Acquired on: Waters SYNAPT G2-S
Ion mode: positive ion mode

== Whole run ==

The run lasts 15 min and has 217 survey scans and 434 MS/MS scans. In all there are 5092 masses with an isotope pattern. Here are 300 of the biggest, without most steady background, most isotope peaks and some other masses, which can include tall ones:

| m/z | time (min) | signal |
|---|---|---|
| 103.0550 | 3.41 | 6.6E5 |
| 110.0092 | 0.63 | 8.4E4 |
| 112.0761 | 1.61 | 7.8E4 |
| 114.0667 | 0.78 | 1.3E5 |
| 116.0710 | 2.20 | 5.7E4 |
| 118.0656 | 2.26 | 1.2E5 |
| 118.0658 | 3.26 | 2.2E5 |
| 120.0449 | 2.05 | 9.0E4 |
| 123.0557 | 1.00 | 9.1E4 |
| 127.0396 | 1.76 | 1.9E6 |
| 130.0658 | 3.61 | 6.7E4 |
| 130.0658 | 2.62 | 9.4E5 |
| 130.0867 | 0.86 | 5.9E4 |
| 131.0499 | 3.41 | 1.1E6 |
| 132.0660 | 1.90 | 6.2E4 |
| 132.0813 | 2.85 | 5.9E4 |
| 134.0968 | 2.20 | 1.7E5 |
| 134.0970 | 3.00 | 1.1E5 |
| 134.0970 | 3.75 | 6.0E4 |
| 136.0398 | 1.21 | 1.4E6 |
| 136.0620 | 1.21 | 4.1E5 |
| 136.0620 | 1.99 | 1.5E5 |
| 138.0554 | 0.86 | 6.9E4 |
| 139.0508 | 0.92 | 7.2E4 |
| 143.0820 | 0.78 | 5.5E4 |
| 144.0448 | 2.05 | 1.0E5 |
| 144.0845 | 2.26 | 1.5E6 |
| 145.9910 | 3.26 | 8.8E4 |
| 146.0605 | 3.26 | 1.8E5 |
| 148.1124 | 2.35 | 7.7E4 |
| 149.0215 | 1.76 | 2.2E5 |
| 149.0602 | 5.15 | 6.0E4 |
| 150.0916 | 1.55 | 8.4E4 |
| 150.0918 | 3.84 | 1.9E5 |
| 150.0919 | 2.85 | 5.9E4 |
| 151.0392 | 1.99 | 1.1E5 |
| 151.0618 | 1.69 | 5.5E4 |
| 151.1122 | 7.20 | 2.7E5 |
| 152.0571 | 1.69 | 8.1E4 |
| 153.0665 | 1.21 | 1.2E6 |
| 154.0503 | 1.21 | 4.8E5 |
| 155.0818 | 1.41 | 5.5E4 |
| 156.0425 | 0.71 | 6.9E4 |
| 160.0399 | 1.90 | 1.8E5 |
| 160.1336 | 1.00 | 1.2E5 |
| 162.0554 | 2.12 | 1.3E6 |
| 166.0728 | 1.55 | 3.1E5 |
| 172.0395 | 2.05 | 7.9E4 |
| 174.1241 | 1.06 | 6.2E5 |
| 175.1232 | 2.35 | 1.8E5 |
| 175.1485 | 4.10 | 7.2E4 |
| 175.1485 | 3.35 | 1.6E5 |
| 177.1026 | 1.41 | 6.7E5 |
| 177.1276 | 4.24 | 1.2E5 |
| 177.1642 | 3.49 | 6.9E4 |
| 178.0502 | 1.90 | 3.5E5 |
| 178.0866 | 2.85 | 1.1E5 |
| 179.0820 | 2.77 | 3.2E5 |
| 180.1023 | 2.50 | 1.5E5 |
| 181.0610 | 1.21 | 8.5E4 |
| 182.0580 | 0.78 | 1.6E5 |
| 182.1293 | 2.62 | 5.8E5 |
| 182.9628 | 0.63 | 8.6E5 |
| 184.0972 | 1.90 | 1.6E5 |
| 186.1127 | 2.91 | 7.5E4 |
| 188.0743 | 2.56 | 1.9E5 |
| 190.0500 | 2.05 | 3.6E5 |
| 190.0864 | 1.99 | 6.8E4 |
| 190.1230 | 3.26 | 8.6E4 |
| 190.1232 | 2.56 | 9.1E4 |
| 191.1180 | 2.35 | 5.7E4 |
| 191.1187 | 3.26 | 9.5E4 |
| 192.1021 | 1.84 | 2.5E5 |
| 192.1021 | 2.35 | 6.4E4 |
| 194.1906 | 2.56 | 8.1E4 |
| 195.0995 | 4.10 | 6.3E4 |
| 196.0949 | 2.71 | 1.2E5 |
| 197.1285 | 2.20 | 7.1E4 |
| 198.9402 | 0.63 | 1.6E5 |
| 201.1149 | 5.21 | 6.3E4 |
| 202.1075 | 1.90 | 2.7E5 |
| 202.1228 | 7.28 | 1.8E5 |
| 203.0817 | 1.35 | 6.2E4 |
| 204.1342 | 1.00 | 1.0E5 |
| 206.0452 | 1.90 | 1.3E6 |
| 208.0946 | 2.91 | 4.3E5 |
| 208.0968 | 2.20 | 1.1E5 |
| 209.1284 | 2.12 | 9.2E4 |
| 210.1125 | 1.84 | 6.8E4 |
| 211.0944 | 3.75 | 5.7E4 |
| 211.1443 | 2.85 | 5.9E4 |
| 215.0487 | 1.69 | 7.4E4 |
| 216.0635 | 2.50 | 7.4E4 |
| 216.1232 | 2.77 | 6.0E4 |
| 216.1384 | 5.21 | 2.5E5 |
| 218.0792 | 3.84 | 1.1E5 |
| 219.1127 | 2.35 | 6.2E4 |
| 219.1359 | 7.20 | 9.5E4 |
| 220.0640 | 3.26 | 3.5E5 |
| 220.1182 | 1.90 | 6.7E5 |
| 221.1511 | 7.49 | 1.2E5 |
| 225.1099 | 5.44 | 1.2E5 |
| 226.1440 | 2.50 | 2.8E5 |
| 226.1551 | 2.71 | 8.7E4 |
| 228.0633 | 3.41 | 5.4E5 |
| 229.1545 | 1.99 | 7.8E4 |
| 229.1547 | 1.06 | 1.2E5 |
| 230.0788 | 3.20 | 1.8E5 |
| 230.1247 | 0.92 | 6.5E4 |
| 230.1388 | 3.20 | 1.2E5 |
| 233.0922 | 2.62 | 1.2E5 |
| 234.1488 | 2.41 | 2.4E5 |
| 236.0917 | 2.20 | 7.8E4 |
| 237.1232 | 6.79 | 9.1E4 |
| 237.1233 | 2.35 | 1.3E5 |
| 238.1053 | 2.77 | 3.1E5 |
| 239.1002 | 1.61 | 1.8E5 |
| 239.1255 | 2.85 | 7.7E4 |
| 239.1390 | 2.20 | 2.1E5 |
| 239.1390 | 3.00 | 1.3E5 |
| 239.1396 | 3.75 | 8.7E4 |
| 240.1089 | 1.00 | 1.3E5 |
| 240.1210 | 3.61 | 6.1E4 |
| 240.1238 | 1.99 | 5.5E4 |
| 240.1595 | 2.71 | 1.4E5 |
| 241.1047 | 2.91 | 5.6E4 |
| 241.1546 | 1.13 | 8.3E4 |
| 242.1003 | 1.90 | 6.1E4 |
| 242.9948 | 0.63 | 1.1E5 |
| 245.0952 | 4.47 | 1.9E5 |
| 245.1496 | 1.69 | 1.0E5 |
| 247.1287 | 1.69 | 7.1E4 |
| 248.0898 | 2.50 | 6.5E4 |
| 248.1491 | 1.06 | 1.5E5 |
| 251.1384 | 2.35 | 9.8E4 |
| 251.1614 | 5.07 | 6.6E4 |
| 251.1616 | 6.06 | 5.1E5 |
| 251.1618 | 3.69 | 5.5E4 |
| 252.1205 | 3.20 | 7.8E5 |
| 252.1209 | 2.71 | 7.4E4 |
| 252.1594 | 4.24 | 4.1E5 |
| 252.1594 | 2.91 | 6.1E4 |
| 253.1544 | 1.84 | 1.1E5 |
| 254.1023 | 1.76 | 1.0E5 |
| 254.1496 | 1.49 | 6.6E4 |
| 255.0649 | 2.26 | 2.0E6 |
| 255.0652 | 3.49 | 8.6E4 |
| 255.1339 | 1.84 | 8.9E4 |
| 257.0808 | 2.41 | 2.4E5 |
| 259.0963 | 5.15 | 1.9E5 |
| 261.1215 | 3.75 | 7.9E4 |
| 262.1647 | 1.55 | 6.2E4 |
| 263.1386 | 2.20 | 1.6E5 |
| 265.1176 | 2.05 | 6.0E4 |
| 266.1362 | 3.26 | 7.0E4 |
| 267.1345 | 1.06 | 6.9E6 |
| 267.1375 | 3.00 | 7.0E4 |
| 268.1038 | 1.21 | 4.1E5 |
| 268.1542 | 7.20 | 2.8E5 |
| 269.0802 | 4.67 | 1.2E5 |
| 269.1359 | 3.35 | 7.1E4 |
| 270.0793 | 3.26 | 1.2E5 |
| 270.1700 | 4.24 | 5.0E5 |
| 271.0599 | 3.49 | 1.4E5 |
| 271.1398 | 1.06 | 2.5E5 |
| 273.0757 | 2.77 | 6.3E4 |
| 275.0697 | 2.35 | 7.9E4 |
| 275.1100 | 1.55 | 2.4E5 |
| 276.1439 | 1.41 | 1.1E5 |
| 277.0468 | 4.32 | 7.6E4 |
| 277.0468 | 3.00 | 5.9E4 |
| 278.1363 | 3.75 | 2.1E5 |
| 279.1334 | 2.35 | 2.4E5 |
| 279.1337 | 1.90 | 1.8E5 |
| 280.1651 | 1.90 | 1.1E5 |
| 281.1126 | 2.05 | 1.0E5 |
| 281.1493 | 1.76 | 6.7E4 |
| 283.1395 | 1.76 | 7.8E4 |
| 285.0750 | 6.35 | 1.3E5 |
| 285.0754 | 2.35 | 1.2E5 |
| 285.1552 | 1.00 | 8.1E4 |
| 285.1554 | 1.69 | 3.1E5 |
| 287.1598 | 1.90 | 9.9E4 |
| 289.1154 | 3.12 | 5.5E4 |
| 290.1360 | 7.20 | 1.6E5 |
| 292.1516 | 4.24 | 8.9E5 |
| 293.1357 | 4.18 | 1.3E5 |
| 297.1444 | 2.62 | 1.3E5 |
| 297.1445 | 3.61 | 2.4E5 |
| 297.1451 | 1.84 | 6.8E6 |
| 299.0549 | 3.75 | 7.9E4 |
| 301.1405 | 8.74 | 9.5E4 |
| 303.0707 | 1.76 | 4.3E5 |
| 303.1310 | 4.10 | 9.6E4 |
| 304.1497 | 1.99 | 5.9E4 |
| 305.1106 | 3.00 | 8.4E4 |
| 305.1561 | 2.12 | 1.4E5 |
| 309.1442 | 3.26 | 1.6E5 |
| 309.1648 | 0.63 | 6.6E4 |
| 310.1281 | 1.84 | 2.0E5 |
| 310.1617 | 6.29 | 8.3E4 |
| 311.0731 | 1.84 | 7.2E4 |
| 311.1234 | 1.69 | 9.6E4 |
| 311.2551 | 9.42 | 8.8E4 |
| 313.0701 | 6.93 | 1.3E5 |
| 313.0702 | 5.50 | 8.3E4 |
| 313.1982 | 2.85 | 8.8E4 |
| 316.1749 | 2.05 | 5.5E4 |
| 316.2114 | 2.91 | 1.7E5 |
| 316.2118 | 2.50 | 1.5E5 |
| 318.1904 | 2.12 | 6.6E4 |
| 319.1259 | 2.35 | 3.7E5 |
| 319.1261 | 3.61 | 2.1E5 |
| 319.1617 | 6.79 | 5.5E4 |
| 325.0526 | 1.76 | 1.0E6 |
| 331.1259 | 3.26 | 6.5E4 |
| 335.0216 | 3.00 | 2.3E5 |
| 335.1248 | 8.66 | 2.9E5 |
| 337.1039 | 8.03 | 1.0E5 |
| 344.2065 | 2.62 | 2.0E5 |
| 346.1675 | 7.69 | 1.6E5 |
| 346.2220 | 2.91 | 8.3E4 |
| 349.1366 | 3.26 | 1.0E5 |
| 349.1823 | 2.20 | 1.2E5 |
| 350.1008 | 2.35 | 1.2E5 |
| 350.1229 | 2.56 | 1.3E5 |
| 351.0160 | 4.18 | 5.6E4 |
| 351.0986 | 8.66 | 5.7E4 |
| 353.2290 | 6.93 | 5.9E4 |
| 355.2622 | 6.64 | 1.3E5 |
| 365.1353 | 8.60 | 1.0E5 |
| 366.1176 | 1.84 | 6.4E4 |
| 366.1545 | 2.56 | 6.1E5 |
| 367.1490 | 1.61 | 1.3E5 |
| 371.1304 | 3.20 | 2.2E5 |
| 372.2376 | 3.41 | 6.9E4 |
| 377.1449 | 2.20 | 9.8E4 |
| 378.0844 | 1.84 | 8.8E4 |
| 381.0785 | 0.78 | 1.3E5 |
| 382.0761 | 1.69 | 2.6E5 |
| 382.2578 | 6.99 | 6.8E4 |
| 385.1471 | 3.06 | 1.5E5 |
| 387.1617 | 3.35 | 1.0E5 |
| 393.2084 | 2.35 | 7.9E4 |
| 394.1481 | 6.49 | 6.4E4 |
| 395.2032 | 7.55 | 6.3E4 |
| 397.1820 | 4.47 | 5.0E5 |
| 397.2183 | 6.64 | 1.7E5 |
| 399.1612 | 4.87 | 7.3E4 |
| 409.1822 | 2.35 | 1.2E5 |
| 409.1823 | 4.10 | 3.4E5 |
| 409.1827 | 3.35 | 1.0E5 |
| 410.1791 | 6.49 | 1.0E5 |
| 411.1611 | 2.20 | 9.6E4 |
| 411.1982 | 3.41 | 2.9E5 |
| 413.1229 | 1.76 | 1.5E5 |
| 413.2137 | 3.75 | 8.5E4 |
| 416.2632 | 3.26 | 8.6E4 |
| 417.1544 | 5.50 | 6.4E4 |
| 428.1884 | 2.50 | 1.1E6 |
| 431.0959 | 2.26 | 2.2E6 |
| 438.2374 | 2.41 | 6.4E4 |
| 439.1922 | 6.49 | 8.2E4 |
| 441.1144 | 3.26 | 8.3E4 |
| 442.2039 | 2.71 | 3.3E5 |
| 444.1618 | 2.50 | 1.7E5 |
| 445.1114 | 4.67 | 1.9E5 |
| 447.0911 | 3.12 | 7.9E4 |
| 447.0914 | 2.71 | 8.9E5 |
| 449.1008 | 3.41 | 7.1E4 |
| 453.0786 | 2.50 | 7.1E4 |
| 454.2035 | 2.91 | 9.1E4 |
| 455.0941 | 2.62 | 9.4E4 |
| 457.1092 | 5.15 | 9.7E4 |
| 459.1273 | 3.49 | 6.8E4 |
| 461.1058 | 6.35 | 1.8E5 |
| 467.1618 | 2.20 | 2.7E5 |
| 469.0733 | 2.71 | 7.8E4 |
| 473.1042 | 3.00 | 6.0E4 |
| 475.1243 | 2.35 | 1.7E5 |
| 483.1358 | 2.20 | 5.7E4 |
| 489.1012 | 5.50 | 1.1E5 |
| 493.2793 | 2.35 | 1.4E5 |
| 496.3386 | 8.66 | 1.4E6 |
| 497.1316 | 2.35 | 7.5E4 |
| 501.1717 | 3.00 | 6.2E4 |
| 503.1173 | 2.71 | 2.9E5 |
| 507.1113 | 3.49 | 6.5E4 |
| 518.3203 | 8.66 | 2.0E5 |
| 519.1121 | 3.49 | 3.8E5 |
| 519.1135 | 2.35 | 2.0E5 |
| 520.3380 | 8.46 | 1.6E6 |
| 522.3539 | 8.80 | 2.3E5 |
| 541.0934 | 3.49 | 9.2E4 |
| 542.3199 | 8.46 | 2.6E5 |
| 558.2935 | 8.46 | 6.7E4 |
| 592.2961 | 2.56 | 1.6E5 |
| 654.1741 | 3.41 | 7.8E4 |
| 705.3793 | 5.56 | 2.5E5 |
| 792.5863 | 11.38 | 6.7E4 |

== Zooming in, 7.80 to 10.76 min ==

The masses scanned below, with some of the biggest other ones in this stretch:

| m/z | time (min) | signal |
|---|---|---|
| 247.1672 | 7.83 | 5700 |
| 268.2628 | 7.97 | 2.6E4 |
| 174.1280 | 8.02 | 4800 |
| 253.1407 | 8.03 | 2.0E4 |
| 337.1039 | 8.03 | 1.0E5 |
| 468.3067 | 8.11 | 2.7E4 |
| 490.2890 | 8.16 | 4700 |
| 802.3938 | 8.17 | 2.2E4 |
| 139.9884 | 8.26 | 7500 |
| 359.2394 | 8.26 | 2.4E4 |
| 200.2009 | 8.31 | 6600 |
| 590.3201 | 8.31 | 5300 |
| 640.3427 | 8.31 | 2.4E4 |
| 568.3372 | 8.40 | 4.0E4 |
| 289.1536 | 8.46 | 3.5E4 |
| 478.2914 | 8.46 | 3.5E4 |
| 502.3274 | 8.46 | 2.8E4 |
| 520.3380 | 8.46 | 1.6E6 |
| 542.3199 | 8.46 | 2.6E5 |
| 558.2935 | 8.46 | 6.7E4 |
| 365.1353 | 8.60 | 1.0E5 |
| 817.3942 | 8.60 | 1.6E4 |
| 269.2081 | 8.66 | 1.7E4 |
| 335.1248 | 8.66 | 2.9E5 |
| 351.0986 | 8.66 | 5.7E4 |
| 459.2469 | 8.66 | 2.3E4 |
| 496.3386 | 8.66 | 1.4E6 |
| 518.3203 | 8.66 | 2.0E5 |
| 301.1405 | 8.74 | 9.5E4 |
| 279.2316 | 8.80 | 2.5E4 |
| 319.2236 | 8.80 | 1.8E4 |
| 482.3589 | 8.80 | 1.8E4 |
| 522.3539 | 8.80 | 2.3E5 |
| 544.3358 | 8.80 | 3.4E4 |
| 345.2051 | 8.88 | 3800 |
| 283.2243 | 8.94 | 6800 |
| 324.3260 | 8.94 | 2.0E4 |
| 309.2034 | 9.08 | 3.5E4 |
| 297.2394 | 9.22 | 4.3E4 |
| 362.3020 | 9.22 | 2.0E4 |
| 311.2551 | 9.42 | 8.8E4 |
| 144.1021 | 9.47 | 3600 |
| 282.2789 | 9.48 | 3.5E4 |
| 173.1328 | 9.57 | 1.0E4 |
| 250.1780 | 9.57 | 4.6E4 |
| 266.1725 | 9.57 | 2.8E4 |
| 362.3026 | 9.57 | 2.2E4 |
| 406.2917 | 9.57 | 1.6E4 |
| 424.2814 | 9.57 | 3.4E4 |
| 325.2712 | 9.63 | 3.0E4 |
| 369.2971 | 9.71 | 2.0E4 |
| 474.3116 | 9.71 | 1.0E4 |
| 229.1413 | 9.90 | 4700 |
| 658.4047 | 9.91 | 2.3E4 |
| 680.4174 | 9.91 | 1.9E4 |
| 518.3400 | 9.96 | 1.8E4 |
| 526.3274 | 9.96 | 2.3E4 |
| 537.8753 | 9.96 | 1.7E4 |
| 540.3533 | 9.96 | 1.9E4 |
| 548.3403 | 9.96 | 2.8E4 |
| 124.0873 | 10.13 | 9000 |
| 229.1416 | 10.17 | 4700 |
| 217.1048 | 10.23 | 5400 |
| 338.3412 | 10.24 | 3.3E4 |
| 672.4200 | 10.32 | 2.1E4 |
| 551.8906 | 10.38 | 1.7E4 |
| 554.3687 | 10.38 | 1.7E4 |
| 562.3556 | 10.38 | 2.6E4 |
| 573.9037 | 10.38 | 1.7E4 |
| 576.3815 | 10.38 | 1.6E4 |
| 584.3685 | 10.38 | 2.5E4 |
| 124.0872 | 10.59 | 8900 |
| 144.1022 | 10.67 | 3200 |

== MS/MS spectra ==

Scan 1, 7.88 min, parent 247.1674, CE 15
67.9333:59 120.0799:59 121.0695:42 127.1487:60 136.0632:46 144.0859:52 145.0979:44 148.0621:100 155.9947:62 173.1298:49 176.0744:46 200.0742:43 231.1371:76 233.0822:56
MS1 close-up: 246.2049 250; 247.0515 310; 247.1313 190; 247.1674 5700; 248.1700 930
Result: No confident formula. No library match.

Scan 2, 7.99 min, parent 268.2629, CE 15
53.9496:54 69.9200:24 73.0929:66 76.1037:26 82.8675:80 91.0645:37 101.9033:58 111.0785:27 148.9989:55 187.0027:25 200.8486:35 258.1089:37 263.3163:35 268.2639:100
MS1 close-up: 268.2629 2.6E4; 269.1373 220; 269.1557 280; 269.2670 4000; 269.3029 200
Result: Tentative composition C17H34NO+. A better scan would help confirm this. Some main peaks are unassigned, so the spectrum may be mixed.

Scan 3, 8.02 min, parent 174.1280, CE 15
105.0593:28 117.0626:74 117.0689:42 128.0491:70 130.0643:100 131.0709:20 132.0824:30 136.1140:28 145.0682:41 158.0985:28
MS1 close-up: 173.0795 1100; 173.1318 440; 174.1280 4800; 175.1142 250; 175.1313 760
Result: Neutral losses: C3H6 to 132.0824. No confident formula. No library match. The spectrum may be mixed.

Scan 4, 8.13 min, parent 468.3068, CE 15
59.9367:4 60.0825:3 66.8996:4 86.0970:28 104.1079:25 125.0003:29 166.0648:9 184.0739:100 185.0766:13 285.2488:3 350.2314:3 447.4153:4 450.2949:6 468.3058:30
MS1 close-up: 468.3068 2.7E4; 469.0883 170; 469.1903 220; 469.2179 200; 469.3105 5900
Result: [M+H]+ of LPC 14:0, C22H46NO7P (rule-based lipid annotation).
Annotated peaks:
86.0970 = C5H12N+
104.1079 = C5H14NO+
125.0003 = C2H6O4P+
166.0648 = C12H8N+
184.0739 = C5H15NO4P+
468.3058 = C22H47NO7P+ (precursor)

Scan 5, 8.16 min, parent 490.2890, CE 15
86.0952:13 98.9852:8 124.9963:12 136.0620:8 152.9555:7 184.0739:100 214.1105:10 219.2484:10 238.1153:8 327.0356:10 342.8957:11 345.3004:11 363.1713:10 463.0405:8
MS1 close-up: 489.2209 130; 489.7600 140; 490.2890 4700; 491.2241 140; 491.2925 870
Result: The ion is C22H46NNaO7P+. Another ion of the same compound would help confirm this.
Annotated peaks:
136.0620 = C4H10NO4+
345.3004 = C20H41O4+

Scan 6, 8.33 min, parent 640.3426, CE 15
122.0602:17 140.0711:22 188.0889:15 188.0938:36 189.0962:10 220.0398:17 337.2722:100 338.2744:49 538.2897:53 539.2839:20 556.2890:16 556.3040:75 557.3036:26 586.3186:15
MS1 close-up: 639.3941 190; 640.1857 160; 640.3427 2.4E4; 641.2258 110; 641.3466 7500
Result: Tentative composition C29H55NO12P+.
Annotated peaks:
122.0602 = C7H8NO+
140.0711 = C7H10NO2+
188.0938 = C8H14NO4+
556.2890 = C24H47NO11P+ loss of C5H8O
556.3040 = C28H47NO8P+
586.3186 = C29H49NO9P+ loss of 3 H2O
Candidates for C29H54NO12P [M+H]+, with the chance of each:
Hexosyl LPE 18:2, CCCCCC=CCC=CCCCCCCCC(=O)OC(CO)COP(=O)(O)OCCNC1OC(CO)C(O)C(O)C1O (0.15)
CCCCCC=CCC=CCCCCCCCC(=O)OCC(O)COP(=O)(O)OCCNCC1(O)OCC(O)C(O)C1O (0.08)
CCCCCC=CCC=CCCCCCCCC(=O)OC(CO)COP(=O)(O)OCCNCC1(O)OCC(O)C(O)C1O (0.07)
other (0.70)

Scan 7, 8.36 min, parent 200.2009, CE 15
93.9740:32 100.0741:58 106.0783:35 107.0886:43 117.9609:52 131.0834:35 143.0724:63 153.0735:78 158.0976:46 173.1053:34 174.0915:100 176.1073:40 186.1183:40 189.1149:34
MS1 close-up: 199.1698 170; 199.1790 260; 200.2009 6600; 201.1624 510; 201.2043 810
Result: No confident formula. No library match.

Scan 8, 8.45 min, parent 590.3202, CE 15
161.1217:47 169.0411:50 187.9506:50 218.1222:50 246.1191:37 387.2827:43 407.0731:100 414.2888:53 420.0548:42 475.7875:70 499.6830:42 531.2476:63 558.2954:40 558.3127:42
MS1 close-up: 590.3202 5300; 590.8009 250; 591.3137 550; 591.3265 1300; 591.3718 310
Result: The ion is C30H50NNaO7P+. Another ion of the same compound would help confirm this.

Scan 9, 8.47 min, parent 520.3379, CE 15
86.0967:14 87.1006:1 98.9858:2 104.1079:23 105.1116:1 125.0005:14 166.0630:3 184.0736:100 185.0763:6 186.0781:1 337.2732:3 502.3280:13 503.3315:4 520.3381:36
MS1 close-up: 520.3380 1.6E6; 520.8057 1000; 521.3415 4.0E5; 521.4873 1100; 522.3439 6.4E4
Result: LPC 18:2, C26H50NO7P, [M+H]+; lysophosphatidylcholine by its class-specific fragments.
Annotated peaks:
86.0967 = C5H12N+
104.1079 = C5H14NO+
125.0005 = C2H6O4P+
184.0736 = C5H15NO4P+
502.3280 = C26H49NO6P+ loss of H2O
520.3381 = C26H51NO7P+ (precursor)

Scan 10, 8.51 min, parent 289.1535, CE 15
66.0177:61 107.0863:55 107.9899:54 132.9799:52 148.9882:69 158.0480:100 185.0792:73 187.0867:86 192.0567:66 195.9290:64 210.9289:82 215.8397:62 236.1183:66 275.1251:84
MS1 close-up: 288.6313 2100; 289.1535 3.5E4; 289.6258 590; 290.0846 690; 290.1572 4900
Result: No confident formula. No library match.

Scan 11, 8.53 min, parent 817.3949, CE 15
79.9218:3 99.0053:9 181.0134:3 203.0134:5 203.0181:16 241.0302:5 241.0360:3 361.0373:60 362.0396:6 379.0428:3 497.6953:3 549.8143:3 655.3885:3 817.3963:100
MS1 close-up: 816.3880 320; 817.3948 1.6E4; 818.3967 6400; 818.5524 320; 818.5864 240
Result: Ion C41H62NaO15+, likely [M+Na]+ of C41H62O15; structure open.
Annotated peaks:
99.0053 = C2H4NaO3+
181.0134 = C8H5O5+
241.0360 = C10H9O7+
817.3963 = C41H62NaO15+ (precursor)
Candidates for C41H62O15 [M+Na]+, with the chance of each:
Betavulgaroside IV, CC1(C)CCC2(C(=O)O)CCC3(C)C(=CCC4C5(C)CCC(OC6OC(C(=O)O)C(O)C(OC(OCC(=O)O)C(O)C(=O)O)C6O)C(C)(C)C5CCC43C)C2C1 (0.40)
other (0.60)

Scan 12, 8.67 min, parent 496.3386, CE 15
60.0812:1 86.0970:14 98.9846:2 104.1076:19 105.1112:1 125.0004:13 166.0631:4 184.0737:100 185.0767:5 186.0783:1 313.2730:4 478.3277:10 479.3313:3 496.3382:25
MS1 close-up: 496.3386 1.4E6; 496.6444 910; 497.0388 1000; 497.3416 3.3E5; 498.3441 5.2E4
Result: Level 3: LPC 16:0 | C24H50NO7P | [M+H]+.
Annotated peaks:
86.0970 = C5H12N+
104.1076 = C5H14NO+
125.0004 = C2H6O4P+
184.0737 = C5H15NO4P+
496.3382 = C24H51NO7P+ (precursor)

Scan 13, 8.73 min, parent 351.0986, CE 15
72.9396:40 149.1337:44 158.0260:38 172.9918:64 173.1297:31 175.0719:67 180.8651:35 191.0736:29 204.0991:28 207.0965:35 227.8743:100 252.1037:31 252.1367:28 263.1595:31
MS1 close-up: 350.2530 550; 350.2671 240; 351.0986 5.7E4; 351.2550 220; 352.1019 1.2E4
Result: No confident formula. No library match.

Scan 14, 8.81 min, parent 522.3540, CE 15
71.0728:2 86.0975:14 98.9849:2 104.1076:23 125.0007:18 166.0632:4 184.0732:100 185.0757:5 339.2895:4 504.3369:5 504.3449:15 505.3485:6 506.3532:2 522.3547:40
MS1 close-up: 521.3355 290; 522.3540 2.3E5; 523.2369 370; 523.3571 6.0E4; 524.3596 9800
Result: Lipid: LPC 18:1 (C26H52NO7P, [M+H]+).
Annotated peaks:
86.0975 = C5H12N+
104.1076 = C5H14NO+
125.0007 = C2H6O4P+
184.0732 = C5H15NO4P+
339.2895 = C21H39O3+
504.3449 = C26H51NO6P+ loss of H2O
522.3547 = C26H53NO7P+ (precursor)

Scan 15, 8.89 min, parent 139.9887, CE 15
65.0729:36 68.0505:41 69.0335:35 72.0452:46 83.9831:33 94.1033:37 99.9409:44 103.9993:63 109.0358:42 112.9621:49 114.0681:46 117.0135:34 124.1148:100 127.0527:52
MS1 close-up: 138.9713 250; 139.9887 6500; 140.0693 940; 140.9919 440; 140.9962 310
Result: No confident formula. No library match.

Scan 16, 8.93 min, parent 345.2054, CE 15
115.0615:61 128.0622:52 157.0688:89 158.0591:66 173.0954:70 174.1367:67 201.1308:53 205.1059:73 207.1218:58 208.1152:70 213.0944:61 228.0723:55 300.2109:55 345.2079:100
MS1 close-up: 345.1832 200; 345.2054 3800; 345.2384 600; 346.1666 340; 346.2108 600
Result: The ion is C21H29O4+. A better scan would help confirm this. Some main peaks are unassigned, so the spectrum may be mixed.

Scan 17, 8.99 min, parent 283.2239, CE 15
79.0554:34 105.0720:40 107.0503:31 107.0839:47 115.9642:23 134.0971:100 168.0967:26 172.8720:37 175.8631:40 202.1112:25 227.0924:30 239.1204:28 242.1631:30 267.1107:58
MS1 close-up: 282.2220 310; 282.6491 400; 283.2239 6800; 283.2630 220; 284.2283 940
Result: No confident formula. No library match.

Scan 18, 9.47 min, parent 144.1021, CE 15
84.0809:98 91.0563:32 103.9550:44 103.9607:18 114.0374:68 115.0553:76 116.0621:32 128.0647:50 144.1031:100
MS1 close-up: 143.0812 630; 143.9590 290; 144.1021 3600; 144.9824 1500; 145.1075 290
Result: Tentative composition C7H14NO2+. Some main peaks are unassigned, so the spectrum may be mixed. The spectrum may be mixed.

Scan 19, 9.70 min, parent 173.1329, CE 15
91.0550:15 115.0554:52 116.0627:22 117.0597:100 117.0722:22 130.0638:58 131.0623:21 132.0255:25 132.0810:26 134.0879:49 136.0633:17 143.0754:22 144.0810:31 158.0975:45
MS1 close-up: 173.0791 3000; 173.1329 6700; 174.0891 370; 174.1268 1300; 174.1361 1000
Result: Tentative composition C13H17+. A better scan would help confirm this. Some main peaks are unassigned, so the spectrum may be mixed.

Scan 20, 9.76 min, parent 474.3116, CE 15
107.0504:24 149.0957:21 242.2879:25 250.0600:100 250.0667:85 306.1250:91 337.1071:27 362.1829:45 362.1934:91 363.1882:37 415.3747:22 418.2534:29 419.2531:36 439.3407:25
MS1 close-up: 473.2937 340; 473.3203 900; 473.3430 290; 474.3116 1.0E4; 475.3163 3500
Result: Neutral losses: C4H8 to 418.2534. No confident formula. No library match.

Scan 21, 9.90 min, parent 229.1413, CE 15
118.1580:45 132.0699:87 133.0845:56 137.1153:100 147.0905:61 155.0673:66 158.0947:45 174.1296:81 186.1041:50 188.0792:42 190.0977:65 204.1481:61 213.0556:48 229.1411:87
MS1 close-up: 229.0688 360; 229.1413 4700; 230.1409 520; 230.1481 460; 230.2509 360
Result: No confident formula. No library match.

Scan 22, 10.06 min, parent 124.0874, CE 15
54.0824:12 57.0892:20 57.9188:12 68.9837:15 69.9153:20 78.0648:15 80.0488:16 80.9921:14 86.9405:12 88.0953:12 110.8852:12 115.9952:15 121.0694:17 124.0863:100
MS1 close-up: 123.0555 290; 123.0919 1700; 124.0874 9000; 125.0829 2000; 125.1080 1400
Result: Tentative composition C6H10N3+. A better scan would help confirm this. Some main peaks are unassigned, so the spectrum may be mixed.

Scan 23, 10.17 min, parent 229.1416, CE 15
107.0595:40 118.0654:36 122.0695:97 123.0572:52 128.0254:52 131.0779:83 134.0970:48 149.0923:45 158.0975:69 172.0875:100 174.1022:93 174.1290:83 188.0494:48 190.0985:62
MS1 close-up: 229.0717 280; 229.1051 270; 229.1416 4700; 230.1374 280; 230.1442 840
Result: No confident formula. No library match.

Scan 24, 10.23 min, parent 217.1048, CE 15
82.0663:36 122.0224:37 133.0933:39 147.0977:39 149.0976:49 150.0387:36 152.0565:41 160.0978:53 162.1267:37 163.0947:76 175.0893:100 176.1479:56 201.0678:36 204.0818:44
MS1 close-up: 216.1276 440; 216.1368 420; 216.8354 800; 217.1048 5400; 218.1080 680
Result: No confident formula. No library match.

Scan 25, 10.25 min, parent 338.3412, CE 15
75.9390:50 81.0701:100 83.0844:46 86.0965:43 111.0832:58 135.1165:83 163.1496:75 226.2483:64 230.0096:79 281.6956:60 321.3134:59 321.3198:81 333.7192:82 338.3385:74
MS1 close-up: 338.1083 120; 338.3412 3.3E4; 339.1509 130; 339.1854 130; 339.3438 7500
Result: Tentative composition C22H44NO+. Some main peaks are unassigned, so the spectrum may be mixed.

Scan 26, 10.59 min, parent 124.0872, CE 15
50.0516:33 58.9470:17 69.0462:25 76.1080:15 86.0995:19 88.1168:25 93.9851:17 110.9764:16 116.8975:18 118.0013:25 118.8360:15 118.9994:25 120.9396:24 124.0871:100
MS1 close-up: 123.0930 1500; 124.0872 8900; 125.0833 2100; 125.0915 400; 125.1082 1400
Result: The ion is C6H10N3+. A better scan would help confirm this. Some main peaks are unassigned, so the spectrum may be mixed.

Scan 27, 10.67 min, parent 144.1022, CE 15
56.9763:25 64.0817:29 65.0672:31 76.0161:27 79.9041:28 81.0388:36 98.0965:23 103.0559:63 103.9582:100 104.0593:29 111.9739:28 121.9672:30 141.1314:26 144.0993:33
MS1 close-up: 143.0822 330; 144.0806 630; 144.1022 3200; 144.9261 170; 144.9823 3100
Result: Neutral losses: CH2O2 to 98.0965. No confident formula. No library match.

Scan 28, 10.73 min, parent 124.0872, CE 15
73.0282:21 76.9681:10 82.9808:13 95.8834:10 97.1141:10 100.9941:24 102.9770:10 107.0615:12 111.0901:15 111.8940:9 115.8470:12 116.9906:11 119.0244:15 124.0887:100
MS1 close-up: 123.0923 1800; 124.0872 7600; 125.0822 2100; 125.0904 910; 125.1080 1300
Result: Neutral losses: NH3 to 107.0615. No confident formula. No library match.

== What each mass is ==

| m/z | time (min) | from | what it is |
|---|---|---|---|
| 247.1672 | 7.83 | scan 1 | unassigned |
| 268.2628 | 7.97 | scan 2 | tentatively C17H34NO+ (the spectrum may be mixed) |
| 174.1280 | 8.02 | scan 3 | unassigned |
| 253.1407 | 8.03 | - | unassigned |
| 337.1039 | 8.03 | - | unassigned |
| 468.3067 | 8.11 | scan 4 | LPC 14:0, C22H46NO7P [M+H]+ |
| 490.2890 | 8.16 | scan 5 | probably C22H46NNaO7P+ |
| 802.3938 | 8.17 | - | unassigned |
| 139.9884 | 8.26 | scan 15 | unassigned |
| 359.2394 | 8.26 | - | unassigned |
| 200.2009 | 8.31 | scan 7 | unassigned |
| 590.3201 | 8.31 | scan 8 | probably C30H50NNaO7P+ |
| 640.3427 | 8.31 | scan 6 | tentatively C29H55NO12P+ |
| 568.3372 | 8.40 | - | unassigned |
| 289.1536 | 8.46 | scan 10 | unassigned |
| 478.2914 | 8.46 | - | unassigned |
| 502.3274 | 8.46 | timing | probably [M+H-H2O]+ of the molecule that gives 520.3380 (LPC 18:2) |
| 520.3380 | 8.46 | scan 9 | LPC 18:2, C26H50NO7P [M+H]+ |
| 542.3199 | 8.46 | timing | probably [M+Na]+ of the molecule that gives 520.3380 (LPC 18:2) |
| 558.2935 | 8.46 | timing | probably [M+K]+ of the molecule that gives 520.3380 (LPC 18:2) |
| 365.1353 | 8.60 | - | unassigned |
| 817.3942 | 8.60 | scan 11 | probably C41H62O15 [M+Na]+ |
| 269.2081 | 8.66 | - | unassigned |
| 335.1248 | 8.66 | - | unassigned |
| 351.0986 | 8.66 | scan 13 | unassigned |
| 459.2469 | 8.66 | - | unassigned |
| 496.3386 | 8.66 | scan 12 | LPC 16:0, C24H50NO7P [M+H]+ |
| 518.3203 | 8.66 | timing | probably [M+Na]+ of the molecule that gives 496.3386 (LPC 16:0) |
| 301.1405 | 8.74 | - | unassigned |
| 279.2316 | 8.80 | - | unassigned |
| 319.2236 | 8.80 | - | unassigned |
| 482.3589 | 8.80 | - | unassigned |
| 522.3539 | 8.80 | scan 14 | LPC 18:1, C26H52NO7P [M+H]+ |
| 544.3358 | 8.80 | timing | probably [M+Na]+ of the molecule that gives 522.3539 (LPC 18:1) |
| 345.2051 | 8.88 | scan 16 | probably C21H29O4+ (the spectrum may be mixed) |
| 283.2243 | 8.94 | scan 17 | unassigned |
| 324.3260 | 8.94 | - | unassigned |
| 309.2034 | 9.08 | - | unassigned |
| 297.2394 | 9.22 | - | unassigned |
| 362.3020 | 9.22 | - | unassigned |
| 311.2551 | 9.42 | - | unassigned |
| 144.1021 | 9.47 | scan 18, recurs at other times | tentatively C7H14NO2+ (the spectrum may be mixed) (perhaps background, or a peak's tail) |
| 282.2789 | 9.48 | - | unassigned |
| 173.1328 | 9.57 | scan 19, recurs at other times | tentatively C13H17+ (the spectrum may be mixed) (perhaps background, or a peak's tail) |
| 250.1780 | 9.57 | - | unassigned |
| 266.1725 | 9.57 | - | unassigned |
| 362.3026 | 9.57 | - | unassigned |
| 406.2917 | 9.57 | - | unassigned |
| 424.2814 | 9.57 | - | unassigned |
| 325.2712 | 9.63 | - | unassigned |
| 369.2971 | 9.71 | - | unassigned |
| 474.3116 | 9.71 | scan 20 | unassigned |
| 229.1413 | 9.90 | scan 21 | unassigned |
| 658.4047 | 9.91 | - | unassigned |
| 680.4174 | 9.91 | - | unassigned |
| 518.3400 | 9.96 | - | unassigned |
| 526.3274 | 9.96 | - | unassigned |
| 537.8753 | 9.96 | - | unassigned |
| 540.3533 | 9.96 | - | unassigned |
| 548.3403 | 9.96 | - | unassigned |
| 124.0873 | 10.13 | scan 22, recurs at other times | tentatively C6H10N3+ (the spectrum may be mixed) (perhaps background, or a peak's tail) |
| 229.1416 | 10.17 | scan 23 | unassigned |
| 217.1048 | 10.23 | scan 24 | unassigned |
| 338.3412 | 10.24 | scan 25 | tentatively C22H44NO+ (the spectrum may be mixed) |
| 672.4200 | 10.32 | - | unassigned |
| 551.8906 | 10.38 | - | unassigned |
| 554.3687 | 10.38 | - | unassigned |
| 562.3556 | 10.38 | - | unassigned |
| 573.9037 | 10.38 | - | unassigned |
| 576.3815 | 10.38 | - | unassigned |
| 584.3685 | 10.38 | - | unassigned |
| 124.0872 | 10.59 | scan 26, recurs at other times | probably C6H10N3+ (the spectrum may be mixed) (perhaps background, or a peak's tail) |
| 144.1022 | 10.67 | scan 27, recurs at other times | unassigned (perhaps background, or a peak's tail) |

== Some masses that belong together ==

- At 8.46 min, 4 masses probably come from one molecule, LPC 18:2 (C26H50NO7P): 520.3380 [M+H]+, 542.3199 [M+Na]+, 558.2935 [M+K]+ and 502.3274 [M+H-H2O]+.
- At 8.66 min, 2 masses probably come from one molecule, LPC 16:0 (C24H50NO7P): 496.3386 [M+H]+ and 518.3203 [M+Na]+.
- At 8.80 min, 2 masses probably come from one molecule, LPC 18:1 (C26H52NO7P): 522.3539 [M+H]+ and 544.3358 [M+Na]+.